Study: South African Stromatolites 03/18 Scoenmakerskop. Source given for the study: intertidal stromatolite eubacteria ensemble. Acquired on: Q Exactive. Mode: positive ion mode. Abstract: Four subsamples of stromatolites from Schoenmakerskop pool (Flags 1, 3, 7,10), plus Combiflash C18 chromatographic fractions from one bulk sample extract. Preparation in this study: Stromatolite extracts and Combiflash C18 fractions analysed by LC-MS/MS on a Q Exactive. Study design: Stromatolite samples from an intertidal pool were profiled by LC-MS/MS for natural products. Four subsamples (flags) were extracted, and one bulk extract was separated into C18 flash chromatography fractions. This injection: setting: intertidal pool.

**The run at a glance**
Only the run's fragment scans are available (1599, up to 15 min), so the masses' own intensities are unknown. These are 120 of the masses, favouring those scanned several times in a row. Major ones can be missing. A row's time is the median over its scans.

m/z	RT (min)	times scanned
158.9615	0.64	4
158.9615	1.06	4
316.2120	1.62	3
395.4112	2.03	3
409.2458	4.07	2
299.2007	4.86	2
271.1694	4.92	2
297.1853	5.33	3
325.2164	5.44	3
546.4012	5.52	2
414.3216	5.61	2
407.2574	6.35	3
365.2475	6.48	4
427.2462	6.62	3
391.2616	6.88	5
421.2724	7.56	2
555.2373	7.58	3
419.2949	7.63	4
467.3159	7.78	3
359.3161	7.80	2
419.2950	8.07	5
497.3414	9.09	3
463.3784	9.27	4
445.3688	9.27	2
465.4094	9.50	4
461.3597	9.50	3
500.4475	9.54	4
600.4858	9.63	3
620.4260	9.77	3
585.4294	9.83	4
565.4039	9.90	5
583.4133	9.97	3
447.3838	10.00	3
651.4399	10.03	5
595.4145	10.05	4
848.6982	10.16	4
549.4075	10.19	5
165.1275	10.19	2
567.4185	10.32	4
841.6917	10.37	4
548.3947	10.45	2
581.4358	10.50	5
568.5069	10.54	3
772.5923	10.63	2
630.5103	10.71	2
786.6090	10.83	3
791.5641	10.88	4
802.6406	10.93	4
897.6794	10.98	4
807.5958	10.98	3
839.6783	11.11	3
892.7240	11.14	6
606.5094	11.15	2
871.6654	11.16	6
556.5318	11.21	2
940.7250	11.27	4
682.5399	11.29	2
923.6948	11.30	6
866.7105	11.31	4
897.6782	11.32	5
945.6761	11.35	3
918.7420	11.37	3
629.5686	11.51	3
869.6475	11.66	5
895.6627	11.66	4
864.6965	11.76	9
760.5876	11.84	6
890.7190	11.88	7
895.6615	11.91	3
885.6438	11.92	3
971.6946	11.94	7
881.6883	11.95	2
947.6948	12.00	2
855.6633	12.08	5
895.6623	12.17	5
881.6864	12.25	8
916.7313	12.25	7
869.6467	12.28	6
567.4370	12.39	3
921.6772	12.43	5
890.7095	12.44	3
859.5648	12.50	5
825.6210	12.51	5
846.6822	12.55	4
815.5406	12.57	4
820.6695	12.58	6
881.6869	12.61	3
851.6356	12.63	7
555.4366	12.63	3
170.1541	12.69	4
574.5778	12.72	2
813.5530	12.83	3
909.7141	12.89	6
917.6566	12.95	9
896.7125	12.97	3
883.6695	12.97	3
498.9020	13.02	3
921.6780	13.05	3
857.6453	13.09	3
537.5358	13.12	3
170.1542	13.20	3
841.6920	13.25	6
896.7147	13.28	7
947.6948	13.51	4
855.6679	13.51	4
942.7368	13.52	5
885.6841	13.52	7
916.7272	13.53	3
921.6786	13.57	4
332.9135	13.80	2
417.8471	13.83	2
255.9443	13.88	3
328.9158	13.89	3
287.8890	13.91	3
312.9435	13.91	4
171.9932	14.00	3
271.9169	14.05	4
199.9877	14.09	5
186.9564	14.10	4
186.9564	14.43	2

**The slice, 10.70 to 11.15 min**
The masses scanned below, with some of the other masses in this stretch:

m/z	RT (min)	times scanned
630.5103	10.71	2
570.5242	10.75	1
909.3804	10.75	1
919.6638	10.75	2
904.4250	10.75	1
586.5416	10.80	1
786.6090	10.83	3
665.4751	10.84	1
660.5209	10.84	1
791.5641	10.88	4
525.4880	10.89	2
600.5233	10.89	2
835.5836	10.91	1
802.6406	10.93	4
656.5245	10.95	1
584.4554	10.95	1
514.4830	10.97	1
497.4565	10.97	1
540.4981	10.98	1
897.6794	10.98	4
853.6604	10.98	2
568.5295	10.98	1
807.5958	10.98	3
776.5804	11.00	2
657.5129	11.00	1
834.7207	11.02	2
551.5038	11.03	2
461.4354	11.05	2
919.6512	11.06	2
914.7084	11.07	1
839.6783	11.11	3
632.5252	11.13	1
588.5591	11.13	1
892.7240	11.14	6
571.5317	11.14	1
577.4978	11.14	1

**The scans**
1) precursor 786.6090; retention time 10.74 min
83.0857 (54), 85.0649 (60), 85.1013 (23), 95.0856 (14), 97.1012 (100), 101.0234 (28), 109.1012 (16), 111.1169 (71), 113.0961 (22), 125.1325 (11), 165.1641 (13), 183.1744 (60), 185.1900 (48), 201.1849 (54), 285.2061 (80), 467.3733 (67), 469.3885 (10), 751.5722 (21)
Precursor loses H2O + NH3 to 751.5722. By mass alone: 165.1641 C12H21+, 125.1325 C9H17+, 113.0961 C7H13O+, 111.1169 C8H15+, 109.1012 C8H13+, 101.0234 C4H5O3+, 97.1012 C7H13+, 95.0856 C7H11+, 85.1013 C6H13+, 85.0649 C5H9O+, 83.0857 C6H11+. No confident formula. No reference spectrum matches.

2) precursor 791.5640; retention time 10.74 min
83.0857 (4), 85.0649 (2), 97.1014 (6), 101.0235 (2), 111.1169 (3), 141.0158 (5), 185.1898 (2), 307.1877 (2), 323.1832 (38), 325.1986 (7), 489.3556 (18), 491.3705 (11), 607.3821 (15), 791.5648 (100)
By mass alone: 111.1169 C8H15+, 101.0235 C4H5O3+, 97.1014 C7H13+, 85.0649 C5H9O+, 83.0857 C6H11+. No confident formula. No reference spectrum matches.

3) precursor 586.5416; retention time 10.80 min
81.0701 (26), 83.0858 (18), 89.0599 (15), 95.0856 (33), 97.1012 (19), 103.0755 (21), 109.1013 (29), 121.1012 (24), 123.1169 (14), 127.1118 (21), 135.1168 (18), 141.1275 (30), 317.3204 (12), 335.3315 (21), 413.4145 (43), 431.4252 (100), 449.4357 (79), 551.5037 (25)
Ion formula probably C35H72NO5+. This spectrum alone may not be enough to confirm it.
Assigned peaks: m/z 81.0701 C6H9+; m/z 83.0858 C6H11+; m/z 95.0856 C7H11+; m/z 97.1012 C7H13+; m/z 103.0755 C5H11O2+; m/z 109.1013 C8H13+; m/z 123.1169 C9H15+; m/z 127.1118 C8H15O+; m/z 135.1168 C10H15+; m/z 141.1275 C9H17O+; m/z 317.3204 C23H41+; m/z 551.5037 C35H67O4+ (H2O + NH3 lost)

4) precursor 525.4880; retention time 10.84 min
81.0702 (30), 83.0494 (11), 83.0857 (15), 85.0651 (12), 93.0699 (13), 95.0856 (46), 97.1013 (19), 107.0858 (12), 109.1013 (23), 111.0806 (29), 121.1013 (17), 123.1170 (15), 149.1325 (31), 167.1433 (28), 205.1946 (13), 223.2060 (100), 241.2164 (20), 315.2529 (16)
Ion formula probably C33H65O4+.
Assigned peaks: m/z 81.0702 C6H9+; m/z 83.0494 C5H7O+; m/z 83.0857 C6H11+; m/z 85.0651 C5H9O+; m/z 93.0699 C7H9+; m/z 95.0856 C7H11+; m/z 97.1013 C7H13+; m/z 107.0858 C8H11+; m/z 109.1013 C8H13+; m/z 111.0806 C7H11O+; m/z 123.1170 C9H15+; m/z 149.1325 C11H17+; m/z 167.1433 C11H19O+; m/z 205.1946 C15H25+; m/z 223.2060 C15H27O+; m/z 241.2164 C15H29O2+; m/z 315.2529 C18H35O4+

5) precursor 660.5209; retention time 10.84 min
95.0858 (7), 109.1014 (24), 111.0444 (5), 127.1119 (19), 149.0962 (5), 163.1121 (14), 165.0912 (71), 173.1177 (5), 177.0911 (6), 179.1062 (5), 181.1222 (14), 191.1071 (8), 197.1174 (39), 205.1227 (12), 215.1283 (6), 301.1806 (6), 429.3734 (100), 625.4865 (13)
Ion formula probably C40H70NO6+.
Assigned peaks: m/z 95.0858 C7H11+; m/z 109.1014 C8H13+; m/z 111.0444 C6H7O2+; m/z 127.1119 C8H15O+; m/z 149.0962 C10H13O+; m/z 163.1121 C11H15O+; m/z 165.0912 C10H13O2+; m/z 173.1177 C9H17O3+; m/z 177.0911 C11H13O2+; m/z 179.1062 C11H15O2+; m/z 181.1222 C11H17O2+; m/z 191.1071 C12H15O2+; m/z 197.1174 C11H17O3+; m/z 205.1227 C13H17O2+; m/z 215.1283 C11H19O4+; m/z 301.1806 C19H25O3+; m/z 429.3734 C29H49O2+
Chance of each structure for C40H66O6 [M+NH4]+: Cc1c(C)c2c(c(C)c1OCC(=O)CC(CCC(=O)C(C)C)C(=O)O)CCC(C)(CCCC(C)CCCC(C)CCCC(C)C)O2, p=0.44; other, p=0.56

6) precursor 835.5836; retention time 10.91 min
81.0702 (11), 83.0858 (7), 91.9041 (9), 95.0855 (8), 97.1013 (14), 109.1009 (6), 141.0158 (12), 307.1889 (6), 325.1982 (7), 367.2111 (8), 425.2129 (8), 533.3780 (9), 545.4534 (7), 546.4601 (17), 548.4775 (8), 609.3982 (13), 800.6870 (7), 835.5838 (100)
By mass alone: 109.1009 C8H13+, 97.1013 C7H13+, 95.0855 C7H11+, 83.0858 C6H11+, 81.0702 C6H9+. No confident formula. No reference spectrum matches.

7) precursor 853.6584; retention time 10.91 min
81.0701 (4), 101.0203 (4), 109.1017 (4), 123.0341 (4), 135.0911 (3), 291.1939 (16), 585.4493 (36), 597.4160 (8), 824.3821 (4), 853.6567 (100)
Ion formula probably C51H90NaO8+.
Assigned peaks: m/z 81.0701 C6H9+; m/z 101.0203 C2H6NaO3+; m/z 109.1017 C8H13+; m/z 291.1939 C16H28NaO3+; m/z 585.4493 C35H62NaO5+; m/z 853.6567 precursor

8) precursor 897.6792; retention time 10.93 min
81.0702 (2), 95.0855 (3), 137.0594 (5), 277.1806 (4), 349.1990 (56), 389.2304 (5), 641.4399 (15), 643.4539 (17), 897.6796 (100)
Likely formula C53H94O9 ([M+Na]+, ion C53H94NaO9+). Another ion of the same compound would help confirm this.
Assigned peaks: m/z 81.0702 C6H9+; m/z 95.0855 C7H11+; m/z 137.0594 C8H9O2+; m/z 277.1806 C17H25O3+; m/z 349.1990 C18H30NaO5+; m/z 389.2304 C21H34NaO5+; m/z 641.4399 C37H62NaO7+; m/z 643.4539 C37H64NaO7+; m/z 897.6796 precursor

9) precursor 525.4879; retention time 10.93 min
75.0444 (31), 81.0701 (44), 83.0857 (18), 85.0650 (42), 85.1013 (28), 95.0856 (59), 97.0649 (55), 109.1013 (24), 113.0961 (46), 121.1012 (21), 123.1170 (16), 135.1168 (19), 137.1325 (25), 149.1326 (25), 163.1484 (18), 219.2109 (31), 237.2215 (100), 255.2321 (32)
Ion formula probably C33H65O4+.
Assigned peaks: m/z 75.0444 C3H7O2+; m/z 81.0701 C6H9+; m/z 83.0857 C6H11+; m/z 85.0650 C5H9O+; m/z 85.1013 C6H13+; m/z 95.0856 C7H11+; m/z 97.0649 C6H9O+; m/z 109.1013 C8H13+; m/z 113.0961 C7H13O+; m/z 123.1170 C9H15+; m/z 135.1168 C10H15+; m/z 137.1325 C10H17+; m/z 149.1326 C11H17+; m/z 163.1484 C12H19+; m/z 219.2109 C16H27+; m/z 237.2215 C16H29O+; m/z 255.2321 C16H31O2+

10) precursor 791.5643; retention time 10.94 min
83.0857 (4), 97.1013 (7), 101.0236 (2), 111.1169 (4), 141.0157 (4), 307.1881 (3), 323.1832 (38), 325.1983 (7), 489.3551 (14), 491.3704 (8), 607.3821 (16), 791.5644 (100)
By mass alone: 111.1169 C8H15+, 101.0236 C4H5O3+, 97.1013 C7H13+, 83.0857 C6H11+. No confident formula. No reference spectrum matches.

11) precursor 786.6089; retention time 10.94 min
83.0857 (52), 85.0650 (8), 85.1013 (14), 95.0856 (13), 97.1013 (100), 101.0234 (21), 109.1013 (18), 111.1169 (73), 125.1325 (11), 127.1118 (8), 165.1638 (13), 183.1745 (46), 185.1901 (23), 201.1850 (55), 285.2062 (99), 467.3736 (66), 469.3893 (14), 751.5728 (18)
Precursor loses H2O + NH3 to 751.5728. By mass alone: 165.1638 C12H21+, 127.1118 C8H15O+, 125.1325 C9H17+, 111.1169 C8H15+, 109.1013 C8H13+, 101.0234 C4H5O3+, 97.1013 C7H13+, 95.0856 C7H11+, 85.1013 C6H13+, 85.0650 C5H9O+, 83.0857 C6H11+. No confident formula. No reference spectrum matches.

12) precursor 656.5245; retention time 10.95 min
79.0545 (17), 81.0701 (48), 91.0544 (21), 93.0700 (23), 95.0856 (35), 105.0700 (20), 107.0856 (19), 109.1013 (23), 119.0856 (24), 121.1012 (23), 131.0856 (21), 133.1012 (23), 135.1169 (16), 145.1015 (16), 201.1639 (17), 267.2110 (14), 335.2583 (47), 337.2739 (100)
Tentative: DG 38:7 (C41H66O5, [M+NH4]+).
Assigned peaks: m/z 91.0544 C7H7+; m/z 93.0700 C7H9+; m/z 95.0856 C7H11+; m/z 105.0700 C8H9+; m/z 107.0856 C8H11+; m/z 109.1013 C8H13+; m/z 119.0856 C9H11+; m/z 131.0856 C10H11+; m/z 133.1012 C10H13+; m/z 135.1169 C10H15+; m/z 145.1015 C11H13+; m/z 201.1639 C15H21+; m/z 267.2110 C20H27+; m/z 335.2583 C21H35O3+; m/z 337.2739 C21H37O3+

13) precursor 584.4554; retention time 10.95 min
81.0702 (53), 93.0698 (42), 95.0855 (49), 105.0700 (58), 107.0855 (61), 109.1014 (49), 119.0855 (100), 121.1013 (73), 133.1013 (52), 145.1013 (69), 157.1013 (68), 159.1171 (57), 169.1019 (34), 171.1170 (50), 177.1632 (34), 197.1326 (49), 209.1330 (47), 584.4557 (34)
By mass alone: 171.1170 C13H15+, 169.1019 C13H13+, 159.1171 C12H15+, 157.1013 C12H13+, 145.1013 C11H13+, 133.1013 C10H13+, 119.0855 C9H11+, 109.1014 C8H13+, 107.0855 C8H11+, 105.0700 C8H9+, 95.0855 C7H11+, 93.0698 C7H9+, 81.0702 C6H9+. No confident formula. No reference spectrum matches.

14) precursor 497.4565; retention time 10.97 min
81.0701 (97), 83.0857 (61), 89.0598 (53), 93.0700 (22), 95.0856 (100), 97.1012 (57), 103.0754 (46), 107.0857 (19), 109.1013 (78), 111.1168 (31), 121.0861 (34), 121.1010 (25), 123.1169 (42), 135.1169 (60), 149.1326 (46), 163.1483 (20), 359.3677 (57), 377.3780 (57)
Ion formula probably C31H61O4+.
Assigned peaks: m/z 81.0701 C6H9+; m/z 83.0857 C6H11+; m/z 93.0700 C7H9+; m/z 95.0856 C7H11+; m/z 97.1012 C7H13+; m/z 103.0754 C5H11O2+; m/z 107.0857 C8H11+; m/z 109.1013 C8H13+; m/z 111.1168 C8H15+; m/z 123.1169 C9H15+; m/z 135.1169 C10H15+; m/z 149.1326 C11H17+; m/z 163.1483 C12H19+; m/z 377.3780 C26H49O+

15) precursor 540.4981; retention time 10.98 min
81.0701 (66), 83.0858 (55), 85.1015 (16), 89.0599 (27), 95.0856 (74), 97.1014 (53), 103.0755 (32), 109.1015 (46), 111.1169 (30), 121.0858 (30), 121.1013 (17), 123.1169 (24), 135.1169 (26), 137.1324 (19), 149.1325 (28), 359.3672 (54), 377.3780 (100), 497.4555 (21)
Candidate ion formulas, none certain: C33H66NO4+ 0.79. Assuming C33H66NO4+: fragment formulas: 497.4555 C31H61O4+, 377.3780 C26H49O+, 149.1325 C11H17+, 137.1324 C10H17+, 135.1169 C10H15+, 123.1169 C9H15+, 111.1169 C8H15+, 109.1015 C8H13+, 103.0755 C5H11O2+, 97.1014 C7H13+, 95.0856 C7H11+, 85.1015 C6H13+, 83.0858 C6H11+, 81.0701 C6H9+. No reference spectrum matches.

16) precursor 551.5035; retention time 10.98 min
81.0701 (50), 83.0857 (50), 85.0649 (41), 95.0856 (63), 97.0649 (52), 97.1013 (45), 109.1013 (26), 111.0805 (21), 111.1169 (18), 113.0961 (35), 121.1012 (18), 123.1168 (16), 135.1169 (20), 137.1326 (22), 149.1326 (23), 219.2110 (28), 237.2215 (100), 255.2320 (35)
Ion formula probably C35H67O4+.
Assigned peaks: m/z 81.0701 C6H9+; m/z 83.0857 C6H11+; m/z 85.0649 C5H9O+; m/z 95.0856 C7H11+; m/z 97.0649 C6H9O+; m/z 97.1013 C7H13+; m/z 109.1013 C8H13+; m/z 111.0805 C7H11O+; m/z 111.1169 C8H15+; m/z 113.0961 C7H13O+; m/z 123.1168 C9H15+; m/z 135.1169 C10H15+; m/z 137.1326 C10H17+; m/z 149.1326 C11H17+; m/z 219.2110 C16H27+; m/z 237.2215 C16H29O+; m/z 255.2320 C16H31O2+

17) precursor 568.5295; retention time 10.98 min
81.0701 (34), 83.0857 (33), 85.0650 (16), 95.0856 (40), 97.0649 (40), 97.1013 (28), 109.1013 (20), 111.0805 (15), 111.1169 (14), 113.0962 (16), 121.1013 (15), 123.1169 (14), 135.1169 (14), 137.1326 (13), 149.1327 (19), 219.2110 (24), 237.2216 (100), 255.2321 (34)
Ion formula probably C35H70NO4+.
Assigned peaks: m/z 81.0701 C6H9+; m/z 83.0857 C6H11+; m/z 85.0650 C5H9O+; m/z 95.0856 C7H11+; m/z 97.0649 C6H9O+; m/z 97.1013 C7H13+; m/z 109.1013 C8H13+; m/z 111.0805 C7H11O+; m/z 111.1169 C8H15+; m/z 113.0962 C7H13O+; m/z 123.1169 C9H15+; m/z 135.1169 C10H15+; m/z 137.1326 C10H17+; m/z 149.1327 C11H17+; m/z 219.2110 C16H27+; m/z 237.2216 C16H29O+; m/z 255.2321 C16H31O2+
Chance of each structure for C35H66O4 [M+NH4]+: 8-[(Z)-nonadec-9-enoyl]oxyhexadecanoic acid, CCCCCCCCCC=CCCCCCCCC(=O)OC(CCCCCCCC)CCCCCCC(=O)O, p=0.04; 8-[(Z)-henicos-11-enoyl]oxytetradecanoic acid, CCCCCCCCCC=CCCCCCCCCCC(=O)OC(CCCCCC)CCCCCCC(=O)O, p=0.04; 7-[(Z)-docos-13-enoyl]oxytridecanoic acid, CCCCCCCCC=CCCCCCCCCCCCC(=O)OC(CCCCCC)CCCCCC(=O)O, p=0.04; 7-[(Z)-icos-11-enoyl]oxypentadecanoic acid, CCCCCCCCC=CCCCCCCCCCC(=O)OC(CCCCCCCC)CCCCCC(=O)O, p=0.04; 7-[(Z)-pentadec-10-enoyl]oxyicosanoic acid, CCCCC=CCCCCCCCCC(=O)OC(CCCCCCCCCCCCC)CCCCCC(=O)O, p=0.03; other, p=0.81

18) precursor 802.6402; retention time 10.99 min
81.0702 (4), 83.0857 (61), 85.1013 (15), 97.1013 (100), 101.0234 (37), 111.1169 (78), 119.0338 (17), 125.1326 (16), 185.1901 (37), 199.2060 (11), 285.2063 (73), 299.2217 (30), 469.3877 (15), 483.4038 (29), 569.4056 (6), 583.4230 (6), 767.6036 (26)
Precursor loses H2O + NH3 to 767.6036. By mass alone: 125.1326 C9H17+, 111.1169 C8H15+, 101.0234 C4H5O3+, 97.1013 C7H13+, 85.1013 C6H13+, 83.0857 C6H11+. No confident formula. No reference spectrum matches.

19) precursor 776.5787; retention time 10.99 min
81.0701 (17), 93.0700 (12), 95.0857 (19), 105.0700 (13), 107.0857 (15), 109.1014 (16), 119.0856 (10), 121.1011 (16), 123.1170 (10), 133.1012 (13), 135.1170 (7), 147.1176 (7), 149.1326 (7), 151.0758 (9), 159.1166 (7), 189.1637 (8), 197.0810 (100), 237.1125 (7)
By mass alone: 159.1166 C12H15+, 151.0758 C9H11O2+, 149.1326 C11H17+, 135.1170 C10H15+, 133.1012 C10H13+, 123.1170 C9H15+, 119.0856 C9H11+, 109.1014 C8H13+, 107.0857 C8H11+, 105.0700 C8H9+, 95.0857 C7H11+, 93.0700 C7H9+, 81.0701 C6H9+. No confident formula. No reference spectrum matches.

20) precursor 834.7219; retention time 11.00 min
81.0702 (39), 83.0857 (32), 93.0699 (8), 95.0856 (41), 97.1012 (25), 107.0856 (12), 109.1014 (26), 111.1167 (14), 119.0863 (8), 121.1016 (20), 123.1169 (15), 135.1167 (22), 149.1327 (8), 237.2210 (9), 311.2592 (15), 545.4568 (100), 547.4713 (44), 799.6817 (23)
Ion formula probably C51H96NO7+.
Assigned peaks: m/z 81.0702 C6H9+; m/z 83.0857 C6H11+; m/z 93.0699 C7H9+; m/z 95.0856 C7H11+; m/z 97.1012 C7H13+; m/z 107.0856 C8H11+; m/z 109.1014 C8H13+; m/z 111.1167 C8H15+; m/z 119.0863 C9H11+; m/z 123.1169 C9H15+; m/z 135.1167 C10H15+; m/z 149.1327 C11H17+; m/z 237.2210 C16H29O+; m/z 311.2592 C19H35O3+; m/z 545.4568 C35H61O4+; m/z 547.4713 C35H63O4+; m/z 799.6817 C51H91O6+ (H2O + NH3 lost)

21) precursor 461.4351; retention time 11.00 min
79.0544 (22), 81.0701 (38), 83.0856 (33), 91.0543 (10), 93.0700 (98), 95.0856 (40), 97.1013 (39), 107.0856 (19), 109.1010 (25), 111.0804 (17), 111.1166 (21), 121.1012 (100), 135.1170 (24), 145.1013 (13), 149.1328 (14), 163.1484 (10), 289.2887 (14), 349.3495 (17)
The ion is C31H57O2+.
Assigned peaks: m/z 79.0544 C6H7+; m/z 81.0701 C6H9+; m/z 83.0856 C6H11+; m/z 91.0543 C7H7+; m/z 93.0700 C7H9+; m/z 95.0856 C7H11+; m/z 97.1013 C7H13+; m/z 107.0856 C8H11+; m/z 109.1010 C8H13+; m/z 111.0804 C7H11O+; m/z 111.1166 C8H15+; m/z 135.1170 C10H15+; m/z 145.1013 C11H13+; m/z 149.1328 C11H17+; m/z 163.1484 C12H19+; m/z 289.2887 C21H37+

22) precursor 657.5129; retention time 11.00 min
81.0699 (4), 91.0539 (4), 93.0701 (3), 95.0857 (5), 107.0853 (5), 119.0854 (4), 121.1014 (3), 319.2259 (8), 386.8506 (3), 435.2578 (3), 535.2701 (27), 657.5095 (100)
By mass alone: 119.0854 C9H11+, 107.0853 C8H11+, 95.0857 C7H11+, 93.0701 C7H9+, 91.0539 C7H7+, 81.0699 C6H9+. No confident formula. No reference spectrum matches.

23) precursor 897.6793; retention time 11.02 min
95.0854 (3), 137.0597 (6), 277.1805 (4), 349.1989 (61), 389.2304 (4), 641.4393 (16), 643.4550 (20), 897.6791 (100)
Likely formula C53H94O9 ([M+Na]+, ion C53H94NaO9+). Another ion of the same compound would help confirm this.
Assigned peaks: m/z 95.0854 C7H11+; m/z 137.0597 C8H9O2+; m/z 277.1805 C17H25O3+; m/z 349.1989 C18H30NaO5+; m/z 389.2304 C21H34NaO5+; m/z 641.4393 C37H62NaO7+; m/z 897.6791 precursor

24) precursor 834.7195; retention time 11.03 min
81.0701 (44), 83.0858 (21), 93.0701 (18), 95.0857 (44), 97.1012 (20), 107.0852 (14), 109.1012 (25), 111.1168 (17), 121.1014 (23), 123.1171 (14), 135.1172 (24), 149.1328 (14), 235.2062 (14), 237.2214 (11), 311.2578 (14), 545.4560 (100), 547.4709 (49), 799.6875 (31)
Ion formula probably C51H96NO7+.
Assigned peaks: m/z 81.0701 C6H9+; m/z 83.0858 C6H11+; m/z 93.0701 C7H9+; m/z 95.0857 C7H11+; m/z 97.1012 C7H13+; m/z 107.0852 C8H11+; m/z 109.1012 C8H13+; m/z 111.1168 C8H15+; m/z 123.1171 C9H15+; m/z 135.1172 C10H15+; m/z 149.1328 C11H17+; m/z 235.2062 C16H27O+; m/z 237.2214 C16H29O+; m/z 311.2578 C19H35O3+; m/z 545.4560 C35H61O4+; m/z 547.4709 C35H63O4+

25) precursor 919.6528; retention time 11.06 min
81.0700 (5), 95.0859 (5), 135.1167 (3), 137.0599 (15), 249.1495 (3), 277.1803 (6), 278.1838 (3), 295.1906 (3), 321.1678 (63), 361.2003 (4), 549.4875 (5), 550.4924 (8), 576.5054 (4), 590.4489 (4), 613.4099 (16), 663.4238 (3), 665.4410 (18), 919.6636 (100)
By mass alone: 95.0859 C7H11+, 81.0700 C6H9+. No confident formula. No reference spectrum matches.

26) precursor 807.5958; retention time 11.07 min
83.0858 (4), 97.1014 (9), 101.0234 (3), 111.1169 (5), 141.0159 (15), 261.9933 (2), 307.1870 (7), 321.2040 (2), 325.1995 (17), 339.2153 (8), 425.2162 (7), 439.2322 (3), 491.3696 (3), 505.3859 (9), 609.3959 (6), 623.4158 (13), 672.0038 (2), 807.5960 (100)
By mass alone: 111.1169 C8H15+, 101.0234 C4H5O3+, 97.1014 C7H13+, 83.0858 C6H11+. No confident formula. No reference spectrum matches.

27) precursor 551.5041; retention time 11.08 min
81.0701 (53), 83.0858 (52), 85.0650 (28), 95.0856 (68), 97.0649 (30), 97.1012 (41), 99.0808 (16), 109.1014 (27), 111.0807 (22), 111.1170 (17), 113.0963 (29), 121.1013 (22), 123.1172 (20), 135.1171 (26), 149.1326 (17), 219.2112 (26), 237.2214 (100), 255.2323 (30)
Ion formula probably C35H67O4+.
Assigned peaks: m/z 81.0701 C6H9+; m/z 83.0858 C6H11+; m/z 85.0650 C5H9O+; m/z 95.0856 C7H11+; m/z 97.0649 C6H9O+; m/z 97.1012 C7H13+; m/z 99.0808 C6H11O+; m/z 109.1014 C8H13+; m/z 111.0807 C7H11O+; m/z 111.1170 C8H15+; m/z 113.0963 C7H13O+; m/z 123.1172 C9H15+; m/z 135.1171 C10H15+; m/z 149.1326 C11H17+; m/z 219.2112 C16H27+; m/z 237.2214 C16H29O+; m/z 255.2323 C16H31O2+

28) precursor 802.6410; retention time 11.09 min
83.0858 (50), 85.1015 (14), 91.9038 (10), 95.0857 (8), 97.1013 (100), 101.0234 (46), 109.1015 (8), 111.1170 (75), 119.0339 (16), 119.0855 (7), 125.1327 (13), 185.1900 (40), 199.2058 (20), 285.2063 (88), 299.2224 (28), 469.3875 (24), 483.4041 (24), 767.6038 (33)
Precursor loses H2O + NH3 to 767.6038. By mass alone: 125.1327 C9H17+, 119.0855 C9H11+, 111.1170 C8H15+, 109.1015 C8H13+, 101.0234 C4H5O3+, 97.1013 C7H13+, 95.0857 C7H11+, 85.1015 C6H13+, 83.0858 C6H11+. No confident formula. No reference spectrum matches.

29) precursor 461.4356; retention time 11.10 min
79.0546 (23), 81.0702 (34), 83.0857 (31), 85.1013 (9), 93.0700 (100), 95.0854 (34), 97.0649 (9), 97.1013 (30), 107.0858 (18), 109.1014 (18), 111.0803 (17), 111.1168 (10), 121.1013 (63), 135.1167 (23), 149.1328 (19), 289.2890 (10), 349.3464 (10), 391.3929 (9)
The ion is C31H57O2+.
Assigned peaks: m/z 79.0546 C6H7+; m/z 81.0702 C6H9+; m/z 83.0857 C6H11+; m/z 85.1013 C6H13+; m/z 93.0700 C7H9+; m/z 95.0854 C7H11+; m/z 97.0649 C6H9O+; m/z 97.1013 C7H13+; m/z 107.0858 C8H11+; m/z 109.1014 C8H13+; m/z 111.0803 C7H11O+; m/z 111.1168 C8H15+; m/z 135.1167 C10H15+; m/z 149.1328 C11H17+; m/z 289.2890 C21H37+; m/z 349.3464 C24H45O+; m/z 391.3929 C27H51O+ (C4H6O lost)

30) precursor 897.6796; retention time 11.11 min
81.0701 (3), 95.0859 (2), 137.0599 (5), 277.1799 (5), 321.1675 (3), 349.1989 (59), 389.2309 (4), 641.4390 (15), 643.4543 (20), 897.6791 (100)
Likely formula C53H94O9 ([M+Na]+, ion C53H94NaO9+). Another ion of the same compound would help confirm this.
Assigned peaks: m/z 81.0701 C6H9+; m/z 95.0859 C7H11+; m/z 137.0599 C8H9O2+; m/z 277.1799 C17H25O3+; m/z 321.1675 C16H26NaO5+; m/z 349.1989 C18H30NaO5+; m/z 389.2309 C21H34NaO5+; m/z 641.4390 C37H62NaO7+; m/z 643.4543 C37H64NaO7+; m/z 897.6791 precursor

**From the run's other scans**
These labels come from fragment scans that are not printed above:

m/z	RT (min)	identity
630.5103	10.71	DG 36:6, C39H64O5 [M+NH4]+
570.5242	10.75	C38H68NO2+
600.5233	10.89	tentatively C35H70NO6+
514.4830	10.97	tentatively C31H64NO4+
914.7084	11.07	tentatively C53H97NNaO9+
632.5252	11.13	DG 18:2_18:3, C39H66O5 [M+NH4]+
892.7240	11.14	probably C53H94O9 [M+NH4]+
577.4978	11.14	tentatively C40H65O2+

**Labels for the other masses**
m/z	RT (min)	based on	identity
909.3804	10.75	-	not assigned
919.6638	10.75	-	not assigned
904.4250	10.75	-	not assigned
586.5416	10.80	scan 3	tentatively C35H72NO5+
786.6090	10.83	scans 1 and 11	not assigned
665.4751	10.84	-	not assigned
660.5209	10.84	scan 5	tentatively C40H70NO6+
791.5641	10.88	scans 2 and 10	not assigned
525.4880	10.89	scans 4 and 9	tentatively C33H65O4+
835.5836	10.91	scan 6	not assigned
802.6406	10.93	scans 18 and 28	not assigned
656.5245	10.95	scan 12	tentatively DG 38:7 or an isomer, C41H66O5 [M+NH4]+
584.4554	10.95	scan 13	not assigned
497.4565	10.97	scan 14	tentatively C31H61O4+
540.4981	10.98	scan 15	not assigned
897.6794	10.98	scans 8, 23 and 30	probably C53H94O9 [M+Na]+
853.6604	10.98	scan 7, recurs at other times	tentatively C51H90NaO8+ (perhaps background, or a peak's tail)
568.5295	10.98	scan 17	tentatively C35H70NO4+
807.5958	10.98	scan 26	not assigned
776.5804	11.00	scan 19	not assigned
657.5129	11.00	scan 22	not assigned
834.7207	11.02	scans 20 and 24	tentatively C51H96NO7+
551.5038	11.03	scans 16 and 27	tentatively C35H67O4+
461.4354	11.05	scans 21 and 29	C31H57O2+
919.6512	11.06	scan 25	not assigned
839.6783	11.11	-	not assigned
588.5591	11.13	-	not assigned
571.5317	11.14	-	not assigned